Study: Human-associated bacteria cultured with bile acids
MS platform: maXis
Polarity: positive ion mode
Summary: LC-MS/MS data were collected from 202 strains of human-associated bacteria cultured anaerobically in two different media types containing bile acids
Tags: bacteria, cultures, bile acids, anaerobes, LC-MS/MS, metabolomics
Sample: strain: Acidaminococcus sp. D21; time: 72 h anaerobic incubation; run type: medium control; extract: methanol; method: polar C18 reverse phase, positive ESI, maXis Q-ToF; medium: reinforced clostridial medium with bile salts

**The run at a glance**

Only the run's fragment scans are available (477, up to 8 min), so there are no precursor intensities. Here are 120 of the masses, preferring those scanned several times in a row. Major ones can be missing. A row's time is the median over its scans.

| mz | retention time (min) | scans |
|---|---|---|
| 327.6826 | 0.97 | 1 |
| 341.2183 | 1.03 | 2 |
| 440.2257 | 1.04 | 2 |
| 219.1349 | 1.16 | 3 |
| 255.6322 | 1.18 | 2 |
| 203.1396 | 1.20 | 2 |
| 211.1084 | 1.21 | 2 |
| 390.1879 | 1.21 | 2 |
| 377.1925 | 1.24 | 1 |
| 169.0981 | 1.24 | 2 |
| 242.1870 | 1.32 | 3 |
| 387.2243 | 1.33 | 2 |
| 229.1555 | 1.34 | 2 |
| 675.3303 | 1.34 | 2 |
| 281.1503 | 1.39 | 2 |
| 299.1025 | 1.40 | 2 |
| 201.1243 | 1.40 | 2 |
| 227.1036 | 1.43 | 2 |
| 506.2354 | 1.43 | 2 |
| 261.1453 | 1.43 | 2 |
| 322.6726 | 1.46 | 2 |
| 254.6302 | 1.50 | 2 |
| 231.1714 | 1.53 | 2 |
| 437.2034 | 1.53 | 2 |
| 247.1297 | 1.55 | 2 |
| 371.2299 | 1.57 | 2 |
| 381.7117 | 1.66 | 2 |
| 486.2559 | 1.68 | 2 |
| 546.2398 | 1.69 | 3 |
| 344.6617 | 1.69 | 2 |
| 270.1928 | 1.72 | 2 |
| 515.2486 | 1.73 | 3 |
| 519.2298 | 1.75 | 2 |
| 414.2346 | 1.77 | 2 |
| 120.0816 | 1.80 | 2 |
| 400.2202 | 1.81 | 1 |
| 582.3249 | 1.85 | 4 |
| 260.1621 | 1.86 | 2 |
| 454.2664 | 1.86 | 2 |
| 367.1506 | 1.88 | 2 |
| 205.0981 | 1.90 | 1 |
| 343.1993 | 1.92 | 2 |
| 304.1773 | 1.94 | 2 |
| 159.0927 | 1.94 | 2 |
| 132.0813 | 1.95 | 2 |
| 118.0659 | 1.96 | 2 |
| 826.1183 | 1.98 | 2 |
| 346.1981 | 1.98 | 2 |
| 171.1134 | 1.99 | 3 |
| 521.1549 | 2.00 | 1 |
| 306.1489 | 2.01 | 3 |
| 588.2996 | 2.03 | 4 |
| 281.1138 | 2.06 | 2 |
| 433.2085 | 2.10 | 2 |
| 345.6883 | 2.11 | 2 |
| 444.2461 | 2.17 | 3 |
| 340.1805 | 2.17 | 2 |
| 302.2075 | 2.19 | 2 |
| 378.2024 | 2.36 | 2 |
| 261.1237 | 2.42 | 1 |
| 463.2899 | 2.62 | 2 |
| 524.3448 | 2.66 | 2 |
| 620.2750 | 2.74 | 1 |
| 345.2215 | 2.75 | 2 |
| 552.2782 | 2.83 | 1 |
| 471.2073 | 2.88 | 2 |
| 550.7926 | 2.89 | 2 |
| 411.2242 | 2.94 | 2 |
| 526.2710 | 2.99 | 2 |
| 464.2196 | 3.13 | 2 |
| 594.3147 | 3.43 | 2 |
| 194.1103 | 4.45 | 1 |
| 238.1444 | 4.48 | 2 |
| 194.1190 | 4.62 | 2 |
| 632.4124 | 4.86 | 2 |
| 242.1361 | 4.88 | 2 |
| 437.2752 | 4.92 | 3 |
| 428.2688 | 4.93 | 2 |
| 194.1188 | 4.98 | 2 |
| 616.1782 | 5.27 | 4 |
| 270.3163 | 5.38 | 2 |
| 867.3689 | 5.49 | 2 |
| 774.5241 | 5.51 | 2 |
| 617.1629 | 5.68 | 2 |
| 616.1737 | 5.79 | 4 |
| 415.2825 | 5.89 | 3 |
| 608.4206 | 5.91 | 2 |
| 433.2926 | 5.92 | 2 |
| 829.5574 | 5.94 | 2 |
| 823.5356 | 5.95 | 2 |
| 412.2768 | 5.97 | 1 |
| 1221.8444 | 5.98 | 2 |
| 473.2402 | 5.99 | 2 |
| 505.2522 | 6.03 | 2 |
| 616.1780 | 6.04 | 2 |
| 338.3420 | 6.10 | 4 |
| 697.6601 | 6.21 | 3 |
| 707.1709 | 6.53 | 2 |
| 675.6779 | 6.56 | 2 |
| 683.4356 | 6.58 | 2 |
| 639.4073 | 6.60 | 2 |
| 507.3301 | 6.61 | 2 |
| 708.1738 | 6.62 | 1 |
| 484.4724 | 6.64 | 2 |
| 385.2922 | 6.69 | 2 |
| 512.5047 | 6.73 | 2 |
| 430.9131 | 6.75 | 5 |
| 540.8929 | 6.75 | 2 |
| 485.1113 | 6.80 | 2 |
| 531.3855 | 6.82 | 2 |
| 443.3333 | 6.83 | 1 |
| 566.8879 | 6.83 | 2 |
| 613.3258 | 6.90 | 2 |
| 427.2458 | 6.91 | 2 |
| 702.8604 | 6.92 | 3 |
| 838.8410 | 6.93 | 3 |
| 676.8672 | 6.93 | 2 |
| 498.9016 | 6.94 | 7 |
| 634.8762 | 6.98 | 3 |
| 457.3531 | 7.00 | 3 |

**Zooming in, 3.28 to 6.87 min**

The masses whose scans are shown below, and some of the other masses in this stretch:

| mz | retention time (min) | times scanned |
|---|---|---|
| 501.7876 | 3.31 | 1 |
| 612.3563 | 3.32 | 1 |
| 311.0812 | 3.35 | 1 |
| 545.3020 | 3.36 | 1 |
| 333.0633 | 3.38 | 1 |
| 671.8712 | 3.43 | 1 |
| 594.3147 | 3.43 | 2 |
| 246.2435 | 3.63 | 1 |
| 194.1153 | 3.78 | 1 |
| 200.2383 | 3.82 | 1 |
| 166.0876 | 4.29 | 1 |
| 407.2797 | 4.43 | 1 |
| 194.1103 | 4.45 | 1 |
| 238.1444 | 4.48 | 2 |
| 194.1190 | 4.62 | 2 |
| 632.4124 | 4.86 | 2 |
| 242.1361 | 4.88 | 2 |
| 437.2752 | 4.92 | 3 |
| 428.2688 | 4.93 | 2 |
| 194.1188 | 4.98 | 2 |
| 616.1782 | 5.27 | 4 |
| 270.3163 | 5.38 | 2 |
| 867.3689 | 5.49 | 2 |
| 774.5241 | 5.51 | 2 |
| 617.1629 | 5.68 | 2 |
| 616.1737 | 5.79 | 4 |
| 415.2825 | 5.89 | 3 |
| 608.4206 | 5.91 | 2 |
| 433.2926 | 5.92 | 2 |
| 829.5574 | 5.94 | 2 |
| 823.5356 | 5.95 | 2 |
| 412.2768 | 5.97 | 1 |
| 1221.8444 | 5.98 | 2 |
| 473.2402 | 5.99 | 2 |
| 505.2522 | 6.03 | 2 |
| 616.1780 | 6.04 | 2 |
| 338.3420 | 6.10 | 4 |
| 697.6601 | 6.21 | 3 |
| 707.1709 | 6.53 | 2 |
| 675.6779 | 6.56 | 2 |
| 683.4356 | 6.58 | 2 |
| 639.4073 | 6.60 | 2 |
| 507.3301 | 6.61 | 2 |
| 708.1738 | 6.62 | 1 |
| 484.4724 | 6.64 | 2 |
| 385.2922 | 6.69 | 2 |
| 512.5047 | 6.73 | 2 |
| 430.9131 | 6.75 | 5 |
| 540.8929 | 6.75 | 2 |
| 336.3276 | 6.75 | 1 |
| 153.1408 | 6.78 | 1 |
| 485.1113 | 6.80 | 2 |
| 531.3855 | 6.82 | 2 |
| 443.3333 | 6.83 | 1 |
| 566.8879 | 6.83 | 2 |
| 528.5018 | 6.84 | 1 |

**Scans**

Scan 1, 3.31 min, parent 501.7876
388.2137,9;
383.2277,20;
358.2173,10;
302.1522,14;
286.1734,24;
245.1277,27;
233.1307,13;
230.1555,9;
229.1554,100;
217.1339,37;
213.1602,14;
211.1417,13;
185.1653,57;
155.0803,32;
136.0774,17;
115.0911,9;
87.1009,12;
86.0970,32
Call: By mass alone: 136.0774 C8H10NO+, 86.0970 C5H12N+. Formula: undetermined. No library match.

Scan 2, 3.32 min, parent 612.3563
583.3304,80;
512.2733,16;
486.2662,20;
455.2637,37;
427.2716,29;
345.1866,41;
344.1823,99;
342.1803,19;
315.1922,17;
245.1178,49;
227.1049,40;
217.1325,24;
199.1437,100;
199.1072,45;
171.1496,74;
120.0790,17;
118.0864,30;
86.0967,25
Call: By mass alone: 118.0864 C5H12NO2+, 86.0967 C5H12N+. Formula: undetermined. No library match.

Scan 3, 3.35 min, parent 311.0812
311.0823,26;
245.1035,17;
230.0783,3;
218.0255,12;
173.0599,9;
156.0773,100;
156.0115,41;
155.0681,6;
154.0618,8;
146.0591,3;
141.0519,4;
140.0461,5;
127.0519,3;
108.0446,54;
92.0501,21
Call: Assigned product ions: 156.0773 C6H10N3O2+, 156.0115 C6H6NO2S+, 108.0446 C6H6NO+. Neutral formula C12H14N4O4S ([M+H]+); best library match Sulfadimethoxine, SMILES COc1cc(NS(=O)(=O)c2ccc(N)cc2)nc(OC)n1. The isomer Sulfadoxine (COc1ncnc(NS(=O)(=O)c2ccc(N)cc2)c1OC) fits about as well. Compound class: Benzene and substituted derivatives.

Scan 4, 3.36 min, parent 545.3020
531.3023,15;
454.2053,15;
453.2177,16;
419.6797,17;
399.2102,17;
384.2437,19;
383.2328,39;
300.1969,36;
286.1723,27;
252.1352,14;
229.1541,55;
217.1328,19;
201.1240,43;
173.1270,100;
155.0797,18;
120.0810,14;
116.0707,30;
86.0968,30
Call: By mass alone: 120.0810 C8H10N+, 116.0707 C5H10NO2+, 86.0968 C5H12N+. Formula: undetermined. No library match.

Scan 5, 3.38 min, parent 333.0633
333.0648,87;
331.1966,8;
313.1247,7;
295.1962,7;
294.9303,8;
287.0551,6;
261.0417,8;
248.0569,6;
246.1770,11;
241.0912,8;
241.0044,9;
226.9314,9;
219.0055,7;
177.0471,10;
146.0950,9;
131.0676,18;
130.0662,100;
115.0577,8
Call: Elutes with scan 3, and the two masses fit one molecule, C12H14N4O4S, as [M+H]+ there and [M+Na]+ here. Tentatively Sulfadimethoxine, COc1cc(NS(=O)(=O)c2ccc(N)cc2)nc(OC)n1 (C12H14N4O4S, [M+Na]+). (p = 0.51) Likely class: Benzene and substituted derivatives. This ion alone may not settle the call.

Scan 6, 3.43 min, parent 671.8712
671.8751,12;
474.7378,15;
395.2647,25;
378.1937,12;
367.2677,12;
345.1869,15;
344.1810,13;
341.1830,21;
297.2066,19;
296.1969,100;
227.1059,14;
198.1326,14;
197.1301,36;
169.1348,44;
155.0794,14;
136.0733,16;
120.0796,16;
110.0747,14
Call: By mass alone: 169.1348 C9H17N2O+. Formula: undetermined. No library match.

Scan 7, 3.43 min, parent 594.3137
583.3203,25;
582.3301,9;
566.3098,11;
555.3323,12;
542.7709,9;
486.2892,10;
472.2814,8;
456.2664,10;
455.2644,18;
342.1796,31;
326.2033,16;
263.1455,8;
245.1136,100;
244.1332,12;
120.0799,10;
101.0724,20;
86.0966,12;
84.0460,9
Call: By mass alone: 101.0724 C4H9N2O+, 86.0966 C5H12N+. Formula: undetermined. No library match.

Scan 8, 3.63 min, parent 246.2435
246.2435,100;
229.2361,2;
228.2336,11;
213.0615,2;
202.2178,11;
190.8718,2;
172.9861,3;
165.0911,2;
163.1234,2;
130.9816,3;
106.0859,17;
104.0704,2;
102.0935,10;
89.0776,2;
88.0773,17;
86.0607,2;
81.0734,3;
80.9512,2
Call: Mass differences fit H2O to 228.2336. Ion formula C14H32NO2+; adduct and structure open. A better scan would help confirm this.

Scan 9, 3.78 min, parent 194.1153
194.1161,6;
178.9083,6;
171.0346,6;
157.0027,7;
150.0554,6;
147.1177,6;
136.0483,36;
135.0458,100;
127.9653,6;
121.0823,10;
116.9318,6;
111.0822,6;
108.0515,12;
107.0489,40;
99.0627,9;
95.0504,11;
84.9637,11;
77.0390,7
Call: Formula: undetermined. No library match.

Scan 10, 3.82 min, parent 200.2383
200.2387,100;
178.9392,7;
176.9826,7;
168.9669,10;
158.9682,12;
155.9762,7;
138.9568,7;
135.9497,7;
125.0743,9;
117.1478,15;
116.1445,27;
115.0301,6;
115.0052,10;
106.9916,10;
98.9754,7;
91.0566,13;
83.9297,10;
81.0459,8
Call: Best ion formula, uncertain: C13H30N+. A better scan would help confirm this.

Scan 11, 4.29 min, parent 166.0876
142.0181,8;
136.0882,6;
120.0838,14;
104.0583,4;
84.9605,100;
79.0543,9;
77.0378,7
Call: Mass differences fit CH2O2 to 120.0838. Ion formula C9H12NO2+; adduct and structure open. Much of the strong signal is not assigned to this ion.

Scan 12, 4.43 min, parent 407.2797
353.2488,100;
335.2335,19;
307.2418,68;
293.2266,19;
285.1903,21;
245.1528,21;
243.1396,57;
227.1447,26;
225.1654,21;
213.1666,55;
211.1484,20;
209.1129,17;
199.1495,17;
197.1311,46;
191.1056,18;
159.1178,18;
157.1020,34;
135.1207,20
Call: Mass differences fit 3 H2O to 353.2488. [M+H]+ of C24H38O5; a weak lead is 3-alpha-7-beta-12-keto, CC(CCC(=O)O)C1CCC2C3C(O)CC4CC(O)CCC4(C)C3CC(=O)C12C or something close to it. Much of the strong signal is not assigned to this ion.

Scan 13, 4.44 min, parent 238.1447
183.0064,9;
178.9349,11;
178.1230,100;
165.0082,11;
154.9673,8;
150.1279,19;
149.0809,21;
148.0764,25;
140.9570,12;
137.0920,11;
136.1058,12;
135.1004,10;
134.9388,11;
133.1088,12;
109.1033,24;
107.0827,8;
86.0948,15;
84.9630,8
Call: Mass differences fit C5H7NO3 to 109.1033. Likely formula C13H19NO3 ([M+H]+, ion C13H20NO3+). A better scan would help confirm this. (p = 0.80)

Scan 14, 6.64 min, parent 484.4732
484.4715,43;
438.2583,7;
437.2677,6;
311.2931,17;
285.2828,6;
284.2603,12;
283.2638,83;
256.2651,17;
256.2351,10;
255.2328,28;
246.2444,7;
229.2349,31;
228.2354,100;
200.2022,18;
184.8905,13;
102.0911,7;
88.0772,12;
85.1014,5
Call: Ion formula C30H62NO3+; adduct and structure open. A better scan would help confirm this.

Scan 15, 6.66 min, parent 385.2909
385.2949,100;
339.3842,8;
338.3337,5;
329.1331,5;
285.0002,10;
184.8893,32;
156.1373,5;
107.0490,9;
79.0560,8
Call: Likely siloxane background ion. A better scan would help confirm this. (p = 0.74)

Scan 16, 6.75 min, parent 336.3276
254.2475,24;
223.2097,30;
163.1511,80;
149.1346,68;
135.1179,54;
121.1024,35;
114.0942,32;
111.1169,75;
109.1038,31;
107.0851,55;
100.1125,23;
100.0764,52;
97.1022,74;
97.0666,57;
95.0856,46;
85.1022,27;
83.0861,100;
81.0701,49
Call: Ion formula C22H42NO+; adduct and structure open. A better scan would help confirm this. (p = 0.94)

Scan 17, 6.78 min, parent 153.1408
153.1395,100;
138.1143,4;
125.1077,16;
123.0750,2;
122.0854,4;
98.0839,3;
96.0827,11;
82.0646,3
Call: Ion formula C9H17N2+; adduct and structure open.

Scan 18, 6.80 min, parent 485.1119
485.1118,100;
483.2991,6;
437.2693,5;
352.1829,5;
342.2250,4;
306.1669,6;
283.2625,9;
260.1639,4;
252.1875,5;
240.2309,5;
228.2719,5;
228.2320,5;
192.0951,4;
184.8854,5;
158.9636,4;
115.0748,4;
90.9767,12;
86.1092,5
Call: Best ion formula, uncertain: C23H21F3N2NaO3S+. This ion alone may not settle the call.

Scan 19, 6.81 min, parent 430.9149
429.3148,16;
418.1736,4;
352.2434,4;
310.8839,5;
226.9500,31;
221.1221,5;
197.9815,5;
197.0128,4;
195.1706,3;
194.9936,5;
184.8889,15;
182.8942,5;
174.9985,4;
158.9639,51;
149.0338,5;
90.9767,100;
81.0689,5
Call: Likely salt cluster ion. (p = 0.84)

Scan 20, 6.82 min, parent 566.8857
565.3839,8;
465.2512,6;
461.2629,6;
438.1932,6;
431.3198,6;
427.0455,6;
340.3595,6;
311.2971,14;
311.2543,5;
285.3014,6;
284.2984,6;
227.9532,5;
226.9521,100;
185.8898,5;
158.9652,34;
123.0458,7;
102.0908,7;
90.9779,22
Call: Likely salt cluster ion. A better scan would help confirm this. (p = 0.76)

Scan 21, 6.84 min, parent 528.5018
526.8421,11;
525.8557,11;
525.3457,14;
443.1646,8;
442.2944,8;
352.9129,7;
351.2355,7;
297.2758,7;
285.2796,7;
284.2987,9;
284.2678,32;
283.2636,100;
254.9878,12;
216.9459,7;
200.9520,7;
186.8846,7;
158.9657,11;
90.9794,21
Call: Best ion formula, uncertain: C32H66NO4+. A better scan would help confirm this. Much of the strong signal is not assigned to this ion.

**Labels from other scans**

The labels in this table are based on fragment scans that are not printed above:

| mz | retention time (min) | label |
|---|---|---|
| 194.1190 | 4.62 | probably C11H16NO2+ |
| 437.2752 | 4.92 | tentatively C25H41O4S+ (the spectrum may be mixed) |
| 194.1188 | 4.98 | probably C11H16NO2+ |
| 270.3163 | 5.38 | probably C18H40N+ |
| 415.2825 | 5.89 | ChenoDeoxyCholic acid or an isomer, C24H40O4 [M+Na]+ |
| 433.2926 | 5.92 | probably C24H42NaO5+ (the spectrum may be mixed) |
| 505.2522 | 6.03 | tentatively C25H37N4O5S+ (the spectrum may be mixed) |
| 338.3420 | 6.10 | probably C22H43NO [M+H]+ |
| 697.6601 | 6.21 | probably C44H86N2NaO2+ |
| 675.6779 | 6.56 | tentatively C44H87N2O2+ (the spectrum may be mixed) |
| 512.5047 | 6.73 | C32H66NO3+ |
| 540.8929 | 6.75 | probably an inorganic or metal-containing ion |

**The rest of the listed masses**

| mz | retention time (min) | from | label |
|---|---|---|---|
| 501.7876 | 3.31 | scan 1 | unassigned |
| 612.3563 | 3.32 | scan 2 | unassigned |
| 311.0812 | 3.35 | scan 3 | putatively Sulfadimethoxine or an isomer, C12H14N4O4S [M+H]+, often an added standard |
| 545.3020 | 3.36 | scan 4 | unassigned |
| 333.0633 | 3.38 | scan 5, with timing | probably [M+Na]+ of the molecule that gives 311.0812 (putatively Sulfadimethoxine or an isomer), often an added standard |
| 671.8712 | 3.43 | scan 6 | unassigned |
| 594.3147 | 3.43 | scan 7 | unassigned |
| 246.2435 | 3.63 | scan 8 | probably C14H32NO2+ |
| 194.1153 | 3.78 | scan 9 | unassigned |
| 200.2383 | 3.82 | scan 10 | tentatively C13H30N+ |
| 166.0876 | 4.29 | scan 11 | probably C9H12NO2+ (the spectrum may be mixed) |
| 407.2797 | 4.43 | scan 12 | tentatively 3-alpha-7-beta-12-keto or an isomer, C24H38O5 [M+H]+ (the spectrum may be mixed) |
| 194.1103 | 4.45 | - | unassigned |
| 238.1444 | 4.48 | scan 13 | probably C13H19NO3 [M+H]+ |
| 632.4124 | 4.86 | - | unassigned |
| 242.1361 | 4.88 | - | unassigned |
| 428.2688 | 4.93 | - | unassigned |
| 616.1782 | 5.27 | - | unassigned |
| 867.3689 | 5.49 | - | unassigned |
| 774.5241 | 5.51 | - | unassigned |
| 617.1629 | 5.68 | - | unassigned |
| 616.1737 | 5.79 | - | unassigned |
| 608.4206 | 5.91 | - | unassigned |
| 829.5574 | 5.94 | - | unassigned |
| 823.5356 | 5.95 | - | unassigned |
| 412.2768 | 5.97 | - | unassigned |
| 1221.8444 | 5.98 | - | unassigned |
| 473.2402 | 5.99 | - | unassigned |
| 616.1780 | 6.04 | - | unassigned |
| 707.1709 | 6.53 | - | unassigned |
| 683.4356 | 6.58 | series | likely a PEG-type polymer or detergent, in a series with steps of C2H4O |
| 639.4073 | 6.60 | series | likely a PEG-type polymer or detergent, in a series with steps of C2H4O |
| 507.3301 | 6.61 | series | likely a PEG-type polymer or detergent, in a series with steps of C2H4O |
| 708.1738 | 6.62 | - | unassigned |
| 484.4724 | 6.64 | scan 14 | probably C30H62NO3+ |
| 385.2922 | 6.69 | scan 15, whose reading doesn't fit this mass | unassigned |
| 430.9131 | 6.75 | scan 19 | probably a salt cluster ion |
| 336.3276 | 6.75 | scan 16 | probably C22H42NO+ |
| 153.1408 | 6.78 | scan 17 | probably C9H17N2+ |
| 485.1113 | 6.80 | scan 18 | tentatively C23H21F3N2NaO3S+ |
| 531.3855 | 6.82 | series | likely a PEG-type polymer or detergent, in a series with steps of C2H4O |
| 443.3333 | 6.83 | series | likely a PEG-type polymer or detergent, in a series with steps of C2H4O |
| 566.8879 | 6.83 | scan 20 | probably a salt cluster ion |
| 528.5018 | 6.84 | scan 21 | tentatively C32H66NO4+ (the spectrum may be mixed) |

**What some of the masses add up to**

- At 3.35 min, 2 masses probably come from one molecule, putatively Sulfadimethoxine or an isomer (C12H14N4O4S), often an added standard: 311.0812 [M+H]+ and 333.0633 [M+Na]+.